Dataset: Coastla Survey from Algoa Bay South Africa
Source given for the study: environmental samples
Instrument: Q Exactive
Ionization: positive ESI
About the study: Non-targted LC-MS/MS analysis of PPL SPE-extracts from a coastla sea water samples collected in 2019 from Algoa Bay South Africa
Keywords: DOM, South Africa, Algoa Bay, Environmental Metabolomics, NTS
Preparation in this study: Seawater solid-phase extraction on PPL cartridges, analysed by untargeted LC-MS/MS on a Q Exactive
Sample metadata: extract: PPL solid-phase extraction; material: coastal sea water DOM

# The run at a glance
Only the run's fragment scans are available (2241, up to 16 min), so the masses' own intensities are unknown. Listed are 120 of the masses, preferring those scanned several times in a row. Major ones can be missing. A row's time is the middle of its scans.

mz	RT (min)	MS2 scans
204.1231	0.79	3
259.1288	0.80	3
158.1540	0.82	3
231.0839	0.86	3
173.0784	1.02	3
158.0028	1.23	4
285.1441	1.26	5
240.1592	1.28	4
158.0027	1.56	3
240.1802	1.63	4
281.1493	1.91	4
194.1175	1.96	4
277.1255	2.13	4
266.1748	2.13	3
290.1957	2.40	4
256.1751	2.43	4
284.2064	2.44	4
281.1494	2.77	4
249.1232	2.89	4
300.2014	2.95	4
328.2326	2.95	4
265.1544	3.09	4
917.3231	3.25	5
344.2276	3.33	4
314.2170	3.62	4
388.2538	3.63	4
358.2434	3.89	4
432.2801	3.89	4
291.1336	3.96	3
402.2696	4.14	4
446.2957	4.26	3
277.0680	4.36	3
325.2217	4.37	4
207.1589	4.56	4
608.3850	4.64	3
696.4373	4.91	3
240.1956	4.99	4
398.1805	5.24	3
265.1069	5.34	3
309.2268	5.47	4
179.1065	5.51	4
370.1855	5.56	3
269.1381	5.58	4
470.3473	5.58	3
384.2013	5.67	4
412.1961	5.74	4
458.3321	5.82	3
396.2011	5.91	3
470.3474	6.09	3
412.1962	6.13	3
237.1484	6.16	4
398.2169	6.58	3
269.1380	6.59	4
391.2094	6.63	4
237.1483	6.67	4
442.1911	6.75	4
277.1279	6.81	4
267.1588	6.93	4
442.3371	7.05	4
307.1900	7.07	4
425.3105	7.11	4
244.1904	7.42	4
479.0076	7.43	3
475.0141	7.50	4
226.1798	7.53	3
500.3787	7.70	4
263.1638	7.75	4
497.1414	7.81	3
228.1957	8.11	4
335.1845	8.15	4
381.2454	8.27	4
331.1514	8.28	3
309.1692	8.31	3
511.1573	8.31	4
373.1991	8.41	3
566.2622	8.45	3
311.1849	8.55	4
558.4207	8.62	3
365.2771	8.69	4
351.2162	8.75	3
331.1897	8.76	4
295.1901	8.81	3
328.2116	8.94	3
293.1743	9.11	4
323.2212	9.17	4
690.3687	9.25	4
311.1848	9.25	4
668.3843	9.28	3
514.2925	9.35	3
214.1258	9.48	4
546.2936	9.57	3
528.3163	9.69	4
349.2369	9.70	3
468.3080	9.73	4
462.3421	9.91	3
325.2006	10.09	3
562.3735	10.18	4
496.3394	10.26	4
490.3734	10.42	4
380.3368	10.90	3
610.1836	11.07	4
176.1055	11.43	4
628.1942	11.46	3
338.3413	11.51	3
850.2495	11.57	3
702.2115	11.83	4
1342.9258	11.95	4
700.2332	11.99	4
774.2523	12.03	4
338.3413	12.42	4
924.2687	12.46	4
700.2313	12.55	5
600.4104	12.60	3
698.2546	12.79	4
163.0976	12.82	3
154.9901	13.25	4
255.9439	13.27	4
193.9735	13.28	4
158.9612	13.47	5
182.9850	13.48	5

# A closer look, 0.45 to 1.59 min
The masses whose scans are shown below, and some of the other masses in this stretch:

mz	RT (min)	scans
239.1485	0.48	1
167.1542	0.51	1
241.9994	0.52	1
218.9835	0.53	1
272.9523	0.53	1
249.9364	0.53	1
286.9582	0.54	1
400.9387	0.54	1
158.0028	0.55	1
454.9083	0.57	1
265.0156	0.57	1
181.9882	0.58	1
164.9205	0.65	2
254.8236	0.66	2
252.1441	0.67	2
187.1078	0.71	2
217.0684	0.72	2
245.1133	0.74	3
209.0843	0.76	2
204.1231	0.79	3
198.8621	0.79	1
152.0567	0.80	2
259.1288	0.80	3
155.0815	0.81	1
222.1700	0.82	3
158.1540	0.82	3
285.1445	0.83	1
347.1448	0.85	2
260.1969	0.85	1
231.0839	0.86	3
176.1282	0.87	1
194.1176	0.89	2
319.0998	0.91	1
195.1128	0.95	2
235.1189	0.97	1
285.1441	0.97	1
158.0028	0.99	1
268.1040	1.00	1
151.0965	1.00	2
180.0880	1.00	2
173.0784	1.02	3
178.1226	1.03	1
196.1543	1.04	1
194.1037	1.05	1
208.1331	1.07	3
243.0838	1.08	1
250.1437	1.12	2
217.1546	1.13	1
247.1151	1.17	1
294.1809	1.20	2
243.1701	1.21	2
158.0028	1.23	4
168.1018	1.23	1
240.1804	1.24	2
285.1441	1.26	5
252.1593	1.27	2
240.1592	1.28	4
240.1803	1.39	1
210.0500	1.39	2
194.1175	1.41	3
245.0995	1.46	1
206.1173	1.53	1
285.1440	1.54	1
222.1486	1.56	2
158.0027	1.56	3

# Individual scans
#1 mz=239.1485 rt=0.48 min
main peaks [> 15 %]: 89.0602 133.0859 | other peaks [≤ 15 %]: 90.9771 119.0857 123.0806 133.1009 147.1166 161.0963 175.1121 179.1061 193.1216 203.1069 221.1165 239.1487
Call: [M+H]+ of C10H22O6; a weak lead is pentaethylene glycol, OCCOCCOCCOCCOCCO or something close to it. Class: Organooxygen compounds.
Structure candidates for C10H22O6 [M+H]+, most likely first: pentaethylene glycol, OCCOCCOCCOCCOCCO, p=0.43 | other, p=0.57
Assigned peaks: m/z 89.0602 C4H9O2+ | m/z 119.0857 C9H11+ | m/z 123.0806 C8H11O+ | m/z 133.0859 C6H13O3+ | m/z 239.1487 C10H23O6+ (precursor)

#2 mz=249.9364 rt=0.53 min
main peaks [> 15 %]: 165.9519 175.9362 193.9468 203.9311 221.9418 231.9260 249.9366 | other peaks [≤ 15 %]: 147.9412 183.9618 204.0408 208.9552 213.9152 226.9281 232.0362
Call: Reads as inorganic or metal-containing ion.

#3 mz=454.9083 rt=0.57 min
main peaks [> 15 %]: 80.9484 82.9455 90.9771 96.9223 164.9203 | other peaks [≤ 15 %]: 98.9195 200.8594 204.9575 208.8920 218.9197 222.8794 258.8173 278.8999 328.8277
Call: Reads as inorganic or metal-containing ion.

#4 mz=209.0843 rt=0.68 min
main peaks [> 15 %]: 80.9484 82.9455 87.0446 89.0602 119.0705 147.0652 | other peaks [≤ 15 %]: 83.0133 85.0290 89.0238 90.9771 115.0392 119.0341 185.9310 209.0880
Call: Small ions: 119.0705 C5H11O3+, 119.0341 C4H7O4+, 89.0602 C4H9O2+, 89.0238 C3H5O3+, 87.0446 C4H7O2+. No formula scored well. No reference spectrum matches.

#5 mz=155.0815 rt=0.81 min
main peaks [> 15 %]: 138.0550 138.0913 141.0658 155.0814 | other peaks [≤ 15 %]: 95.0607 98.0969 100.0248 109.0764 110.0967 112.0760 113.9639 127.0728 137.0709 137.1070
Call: Likely formula C7H10N2O2 ([M+H]+, ion C7H11N2O2+).
Assigned peaks: m/z 95.0607 C5H7N2+ (loss of C2H4O2) | m/z 109.0764 C6H9N2+ (loss of CH2O2) | m/z 112.0760 C6H10NO+ (loss of HNCO) | m/z 137.0709 C7H9N2O+ (loss of H2O) | m/z 138.0550 C7H8NO2+ (loss of NH3) | m/z 141.0658 C6H9N2O2+ (loss of CH2) | m/z 155.0814 C7H11N2O2+ (precursor)

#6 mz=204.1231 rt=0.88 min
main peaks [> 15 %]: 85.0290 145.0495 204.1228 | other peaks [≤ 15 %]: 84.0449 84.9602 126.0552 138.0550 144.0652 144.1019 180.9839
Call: [M]+ of C9H18NO4: Acetylcarnitine, CC(=O)OC(CC(=O)O)C[N+](C)(C)C.
Structure candidates for C9H18NO4 [M]+, most likely first: Acetylcarnitine, CC(=O)OC(CC(=O)O)C[N+](C)(C)C, p=0.97 | other, p=0.03
Assigned peaks: m/z 85.0290 C4H5O2+ acylcarnitine marker | m/z 144.1019 C7H14NO2+ (loss of C2H4O2) | m/z 145.0495 C6H9O4+ from *CC(CC(=O)O)OC(C)=O | m/z 204.1228 C9H18NO4+ (precursor)

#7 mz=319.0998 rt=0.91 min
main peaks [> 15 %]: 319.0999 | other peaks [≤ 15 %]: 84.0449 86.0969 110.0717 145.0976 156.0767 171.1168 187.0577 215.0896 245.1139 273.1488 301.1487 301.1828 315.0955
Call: Precursor loses C5H8O4 to 187.0577. Small ions: 171.1168 C13H15+, 156.0767 C6H10N3O2+, 145.0976 C6H13N2O2+, 110.0717 C5H8N3+, 86.0969 C5H12N+, 84.0449 C4H6NO+. No formula scored well. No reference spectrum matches.

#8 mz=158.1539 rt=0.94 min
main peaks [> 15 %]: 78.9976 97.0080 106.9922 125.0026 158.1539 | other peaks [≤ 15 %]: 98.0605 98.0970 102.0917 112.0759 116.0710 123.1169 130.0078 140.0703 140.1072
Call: Tentative composition C9H20NO+. A better scan would help confirm this. Much of the strong signal is not assigned to this ion.

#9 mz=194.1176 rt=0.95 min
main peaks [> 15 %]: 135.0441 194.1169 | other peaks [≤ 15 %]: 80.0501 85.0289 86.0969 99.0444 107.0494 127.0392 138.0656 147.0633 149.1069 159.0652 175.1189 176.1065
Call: Likely formula C11H15NO2 ([M+H]+, ion C11H16NO2+).
Assigned peaks: m/z 80.0501 C5H6N+ | m/z 85.0289 C4H5O2+ | m/z 86.0969 C5H12N+ | m/z 99.0444 C5H7O2+ (loss of C6H9N) | m/z 107.0494 C7H7O+ (loss of C4H9NO) | m/z 135.0441 C8H7O2+ (loss of C3H9N) | m/z 176.1065 C11H14NO+ (loss of H2O) | m/z 194.1169 C11H16NO2+ (precursor)

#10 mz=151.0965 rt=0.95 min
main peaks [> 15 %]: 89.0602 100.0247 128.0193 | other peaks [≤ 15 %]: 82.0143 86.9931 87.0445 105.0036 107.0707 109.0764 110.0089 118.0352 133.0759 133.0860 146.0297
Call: [M+H]+ of C6H14O4, probably Triethylene glycol, OCCOCCOCCO. Class: Organooxygen compounds.
Structure candidates for C6H14O4 [M+H]+, most likely first: Triethylene glycol, OCCOCCOCCO, p=0.80 | other, p=0.20
Assigned peaks: m/z 89.0602 C4H9O2+ from *CCOCCO

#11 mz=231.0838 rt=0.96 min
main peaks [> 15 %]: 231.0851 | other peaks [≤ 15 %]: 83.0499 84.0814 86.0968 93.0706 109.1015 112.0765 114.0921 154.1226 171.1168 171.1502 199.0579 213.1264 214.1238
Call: Precursor loses CH4O to 199.0579. Small ions: 171.1168 C13H15+. No formula scored well. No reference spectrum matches.

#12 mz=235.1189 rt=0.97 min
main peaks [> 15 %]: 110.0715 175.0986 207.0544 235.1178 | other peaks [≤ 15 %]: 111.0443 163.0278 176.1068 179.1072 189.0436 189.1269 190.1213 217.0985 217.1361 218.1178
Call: Precursor loses C2H4O2 to 175.0986. Small ions: 110.0715 C5H8N3+. No formula scored well. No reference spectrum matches.

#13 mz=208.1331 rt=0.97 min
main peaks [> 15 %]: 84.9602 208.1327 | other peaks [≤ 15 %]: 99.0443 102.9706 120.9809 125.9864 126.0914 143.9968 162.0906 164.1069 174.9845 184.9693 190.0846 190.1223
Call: Tentative composition C12H18NO2+. This spectrum alone may not be enough to confirm it.

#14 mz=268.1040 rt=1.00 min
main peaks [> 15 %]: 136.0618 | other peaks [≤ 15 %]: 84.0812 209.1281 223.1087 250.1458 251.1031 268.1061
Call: [M+H]+ of C10H13N5O4, probably Adenosine, Nc1ncnc2c1ncn2C1OC(CO)C(O)C1O.
Structure candidates for C10H13N5O4 [M+H]+, most likely first: Adenosine, Nc1ncnc2c1ncn2C1OC(CO)C(O)C1O, p=0.81 | other, p=0.19
Assigned peaks: m/z 136.0618 C5H6N5+ protonated adenine | m/z 268.1061 C10H14N5O4+ (precursor)

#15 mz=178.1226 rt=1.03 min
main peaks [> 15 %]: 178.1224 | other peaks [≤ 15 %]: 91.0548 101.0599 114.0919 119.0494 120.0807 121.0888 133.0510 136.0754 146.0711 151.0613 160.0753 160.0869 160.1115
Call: Ion formula C11H16NO+; adduct and structure open.
Assigned peaks: m/z 91.0548 C7H7+ (loss of C4H9NO) | m/z 114.0919 C6H12NO+ (loss of C5H4) | m/z 119.0494 C8H7O+ (loss of C3H9N) | m/z 120.0807 C8H10N+ (loss of C3H6O) | m/z 121.0888 C8H11N+• | m/z 136.0754 C8H10NO+ (loss of C3H6) | m/z 160.1115 C11H14N+ (loss of H2O) | m/z 178.1224 C11H16NO+ (precursor)

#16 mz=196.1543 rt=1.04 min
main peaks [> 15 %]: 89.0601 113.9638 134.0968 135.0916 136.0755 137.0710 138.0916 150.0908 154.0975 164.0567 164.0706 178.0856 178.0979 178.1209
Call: Tentative composition C8H22NO4+. This spectrum alone may not be enough to confirm it.

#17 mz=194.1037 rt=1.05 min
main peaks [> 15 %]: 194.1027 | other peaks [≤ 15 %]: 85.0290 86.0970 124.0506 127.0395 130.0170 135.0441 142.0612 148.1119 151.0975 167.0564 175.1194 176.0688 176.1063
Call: Ion formula C8H12N5O+; adduct and structure open. A better scan would help confirm this.

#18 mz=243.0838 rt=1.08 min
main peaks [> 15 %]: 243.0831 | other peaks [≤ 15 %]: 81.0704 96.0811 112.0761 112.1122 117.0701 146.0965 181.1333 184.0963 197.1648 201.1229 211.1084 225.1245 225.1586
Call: Small ions: 117.0701 C9H9+, 112.0761 C6H10NO+, 96.0811 C6H10N+, 81.0704 C6H9+. No formula scored well. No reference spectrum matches.

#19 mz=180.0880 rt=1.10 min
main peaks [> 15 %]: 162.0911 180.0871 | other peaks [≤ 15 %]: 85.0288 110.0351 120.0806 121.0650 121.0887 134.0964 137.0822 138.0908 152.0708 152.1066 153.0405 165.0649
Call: Tentative composition C7H10N5O+. A better scan would help confirm this.

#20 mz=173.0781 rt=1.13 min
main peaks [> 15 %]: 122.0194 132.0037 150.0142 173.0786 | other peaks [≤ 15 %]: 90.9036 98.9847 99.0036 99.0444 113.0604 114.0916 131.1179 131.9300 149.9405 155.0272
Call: Comes out with scan 10, and together they fit one molecule, C6H14O4, as [M+H]+ there and [M+Na]+ here. The ion is then C6H14NaO4+.

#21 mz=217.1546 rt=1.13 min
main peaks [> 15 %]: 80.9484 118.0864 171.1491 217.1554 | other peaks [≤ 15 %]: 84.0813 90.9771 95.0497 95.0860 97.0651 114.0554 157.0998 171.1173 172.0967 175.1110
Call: Likely formula C10H20N2O3 ([M+H]+, ion C10H21N2O3+). Class: Carboxylic acids and derivatives.
Assigned peaks: m/z 84.0813 C5H10N+ | m/z 95.0497 C6H7O+ | m/z 95.0860 C7H11+ | m/z 97.0651 C6H9O+ | m/z 114.0554 C5H8NO2+ | m/z 118.0864 C5H12NO2+ (loss of C5H9NO) | m/z 171.1491 C9H19N2O+ (loss of CH2O2) | m/z 172.0967 C8H14NO3+ (loss of C2H7N) | m/z 217.1554 C10H21N2O3+ (precursor)

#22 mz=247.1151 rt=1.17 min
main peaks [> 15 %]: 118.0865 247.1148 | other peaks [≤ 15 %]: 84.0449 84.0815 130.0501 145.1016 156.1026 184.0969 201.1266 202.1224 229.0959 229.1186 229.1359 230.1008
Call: Small ions: 145.1016 C11H13+, 118.0865 C5H12NO2+. No formula scored well. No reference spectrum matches.

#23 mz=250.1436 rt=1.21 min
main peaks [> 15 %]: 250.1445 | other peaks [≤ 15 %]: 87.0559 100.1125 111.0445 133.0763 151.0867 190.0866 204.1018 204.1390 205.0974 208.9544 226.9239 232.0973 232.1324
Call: Tentative composition C14H20NO3+.

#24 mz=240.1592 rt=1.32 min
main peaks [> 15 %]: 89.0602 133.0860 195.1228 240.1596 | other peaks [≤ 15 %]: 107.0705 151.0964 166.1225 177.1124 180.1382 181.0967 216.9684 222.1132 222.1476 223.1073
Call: Tentative composition C13H22NO3+. A better scan would help confirm this.

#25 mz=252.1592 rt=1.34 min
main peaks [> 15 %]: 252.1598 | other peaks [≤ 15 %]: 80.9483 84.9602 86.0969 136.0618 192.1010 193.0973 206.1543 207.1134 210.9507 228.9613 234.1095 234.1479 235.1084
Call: Tentative composition C14H22NO3+. A better scan would help confirm this.

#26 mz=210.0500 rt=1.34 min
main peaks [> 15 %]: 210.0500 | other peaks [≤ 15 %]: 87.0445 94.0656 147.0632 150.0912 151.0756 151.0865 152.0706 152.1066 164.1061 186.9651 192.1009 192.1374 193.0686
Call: Small ions: 87.0445 C4H7O2+. No formula scored well. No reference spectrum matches.

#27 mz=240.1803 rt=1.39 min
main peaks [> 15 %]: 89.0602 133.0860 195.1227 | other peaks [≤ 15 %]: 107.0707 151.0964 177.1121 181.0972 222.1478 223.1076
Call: [M+NH4]+ of C10H22O5, probably 3,6,9,12-Tetraoxatetradecan-1-ol, CCOCCOCCOCCOCCO. Class: Organooxygen compounds.
Structure candidates for C10H22O5 [M+NH4]+, most likely first: 3,6,9,12-Tetraoxatetradecan-1-ol, CCOCCOCCOCCOCCO, p=0.73 | other, p=0.27
Assigned peaks: m/z 89.0602 C4H9O2+ | m/z 107.0707 C4H11O3+ from *OCCOCCO | m/z 151.0964 C6H15O4+ from *OCCOCCOCCO | m/z 177.1121 C8H17O4+ | m/z 195.1227 C8H19O5+ (loss of C2H7N)

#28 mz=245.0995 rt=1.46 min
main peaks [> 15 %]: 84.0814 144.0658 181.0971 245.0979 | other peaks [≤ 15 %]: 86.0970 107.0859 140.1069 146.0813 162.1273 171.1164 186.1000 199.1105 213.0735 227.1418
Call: Precursor loses CH4O to 213.0735. Small ions: 140.1069 C8H14NO+, 107.0859 C8H11+, 86.0970 C5H12N+, 84.0814 C5H10N+. No formula scored well. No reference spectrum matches.

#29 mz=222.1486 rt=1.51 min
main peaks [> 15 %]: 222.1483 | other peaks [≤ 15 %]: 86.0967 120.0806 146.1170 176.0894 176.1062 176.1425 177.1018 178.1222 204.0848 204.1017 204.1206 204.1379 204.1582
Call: Ion formula C13H20NO2+; adduct and structure open.

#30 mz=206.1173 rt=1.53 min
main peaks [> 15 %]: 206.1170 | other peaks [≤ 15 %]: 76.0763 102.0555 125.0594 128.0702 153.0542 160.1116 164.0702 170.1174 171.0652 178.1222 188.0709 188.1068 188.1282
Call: Ion formula C12H16NO2+; adduct and structure open.
Assigned peaks: m/z 76.0763 C3H10NO+ | m/z 102.0555 C4H8NO2+ | m/z 125.0594 C7H9O2+ (loss of C5H7N) | m/z 128.0702 C6H10NO2+ (loss of C6H6) | m/z 160.1116 C11H14N+ (loss of CH2O2) | m/z 164.0702 C9H10NO2+ (loss of C3H6) | m/z 178.1222 C11H16NO+ (loss of CO) | m/z 188.1068 C12H14NO+ (loss of H2O) | m/z 206.1170 C12H16NO2+ (precursor)

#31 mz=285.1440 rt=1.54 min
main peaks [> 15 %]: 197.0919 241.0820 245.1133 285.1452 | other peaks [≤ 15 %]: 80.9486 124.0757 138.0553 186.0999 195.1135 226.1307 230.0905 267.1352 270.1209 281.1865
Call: Likely formula C13H20N2O5 ([M+H]+, ion C13H21N2O5+). Class: Carboxylic acids and derivatives.
Structure candidates for C13H20N2O5 [M+H]+, most likely first: Palythene, CC=CNC1=C(OC)C(=NCC(=O)O)CC(O)(CO)C1, p=0.48 | other, p=0.52
Assigned peaks: m/z 124.0757 C7H10NO+ | m/z 138.0553 C7H8NO2+ | m/z 195.1135 C10H15N2O2+ (loss of C3H6O3) | m/z 197.0919 C9H13N2O3+ (loss of C4H8O2) | m/z 226.1307 C11H18N2O3+• | m/z 241.0820 C10H13N2O5+ (loss of C3H8) | m/z 245.1133 C10H17N2O5+ (loss of C3H4) | m/z 267.1352 C13H19N2O4+ (loss of H2O) | m/z 270.1209 C12H18N2O5+• | m/z 285.1452 C13H21N2O5+ (precursor)

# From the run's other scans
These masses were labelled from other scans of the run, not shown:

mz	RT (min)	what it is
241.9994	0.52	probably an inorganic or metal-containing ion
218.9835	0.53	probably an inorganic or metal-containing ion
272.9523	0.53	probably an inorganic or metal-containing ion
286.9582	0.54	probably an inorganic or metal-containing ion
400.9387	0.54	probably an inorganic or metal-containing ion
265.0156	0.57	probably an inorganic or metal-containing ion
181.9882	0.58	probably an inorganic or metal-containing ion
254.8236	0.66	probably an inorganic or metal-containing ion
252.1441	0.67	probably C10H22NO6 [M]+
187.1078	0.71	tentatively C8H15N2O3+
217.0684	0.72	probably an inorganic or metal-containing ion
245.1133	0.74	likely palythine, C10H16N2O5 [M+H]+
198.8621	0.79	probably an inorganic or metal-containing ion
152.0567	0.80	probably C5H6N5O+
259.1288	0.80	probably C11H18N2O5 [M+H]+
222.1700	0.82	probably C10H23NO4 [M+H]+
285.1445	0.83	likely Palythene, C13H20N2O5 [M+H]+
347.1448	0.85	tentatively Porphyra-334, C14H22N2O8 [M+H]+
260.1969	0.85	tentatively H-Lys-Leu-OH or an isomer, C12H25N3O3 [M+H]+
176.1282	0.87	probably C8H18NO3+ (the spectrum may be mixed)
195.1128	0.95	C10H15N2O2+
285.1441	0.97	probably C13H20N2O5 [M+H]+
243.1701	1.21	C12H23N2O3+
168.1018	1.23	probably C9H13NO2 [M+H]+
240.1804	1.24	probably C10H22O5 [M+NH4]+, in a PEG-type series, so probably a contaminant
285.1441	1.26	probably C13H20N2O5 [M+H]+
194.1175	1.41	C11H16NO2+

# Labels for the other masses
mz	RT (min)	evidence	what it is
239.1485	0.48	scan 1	tentatively pentaethylene glycol or an isomer, C10H22O6 [M+H]+, usually a lab contaminant
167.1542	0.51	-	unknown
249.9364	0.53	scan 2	probably an inorganic or metal-containing ion
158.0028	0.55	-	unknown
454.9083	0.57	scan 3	probably an inorganic or metal-containing ion
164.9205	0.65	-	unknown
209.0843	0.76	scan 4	unknown
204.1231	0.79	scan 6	Acetylcarnitine, C9H18NO4 [M]+
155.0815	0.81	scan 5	probably C7H10N2O2 [M+H]+
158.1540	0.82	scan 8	tentatively C9H20NO+ (the spectrum may be mixed)
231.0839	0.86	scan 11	unknown
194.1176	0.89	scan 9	probably C11H15NO2 [M+H]+
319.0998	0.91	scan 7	unknown
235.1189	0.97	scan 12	unknown
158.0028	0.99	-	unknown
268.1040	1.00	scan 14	likely Adenosine, C10H13N5O4 [M+H]+
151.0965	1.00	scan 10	likely Triethylene glycol, C6H14O4 [M+H]+, usually a lab contaminant
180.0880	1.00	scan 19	tentatively C7H10N5O+
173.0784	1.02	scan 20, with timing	probably [M+Na]+ of the molecule that gives 151.0965 (likely Triethylene glycol), usually a lab contaminant
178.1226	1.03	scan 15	C11H16NO+
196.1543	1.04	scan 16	tentatively C8H22NO4+, in a PEG-type series, so probably a contaminant
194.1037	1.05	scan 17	probably C8H12N5O+
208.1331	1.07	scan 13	tentatively C12H18NO2+
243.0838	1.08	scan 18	unknown
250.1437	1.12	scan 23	tentatively C14H20NO3+
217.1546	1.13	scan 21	probably C10H20N2O3 [M+H]+
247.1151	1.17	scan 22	unknown
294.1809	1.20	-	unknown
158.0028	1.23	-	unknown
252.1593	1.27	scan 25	tentatively C14H22NO3+
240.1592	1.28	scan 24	tentatively C13H22NO3+
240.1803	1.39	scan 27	likely 3,6,9,12-Tetraoxatetradecan-1-ol, C10H22O5 [M+NH4]+, usually a lab contaminant
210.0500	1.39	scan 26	unknown
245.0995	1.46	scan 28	unknown
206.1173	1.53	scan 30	C12H16NO2+
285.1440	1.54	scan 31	probably C13H20N2O5 [M+H]+
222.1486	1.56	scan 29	probably C13H20NO2+
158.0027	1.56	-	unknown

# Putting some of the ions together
- At 1.00 min, 2 masses probably come from one molecule, likely Triethylene glycol (C6H14O4), usually a lab contaminant: 151.0965 [M+H]+ and 173.0784 [M+Na]+.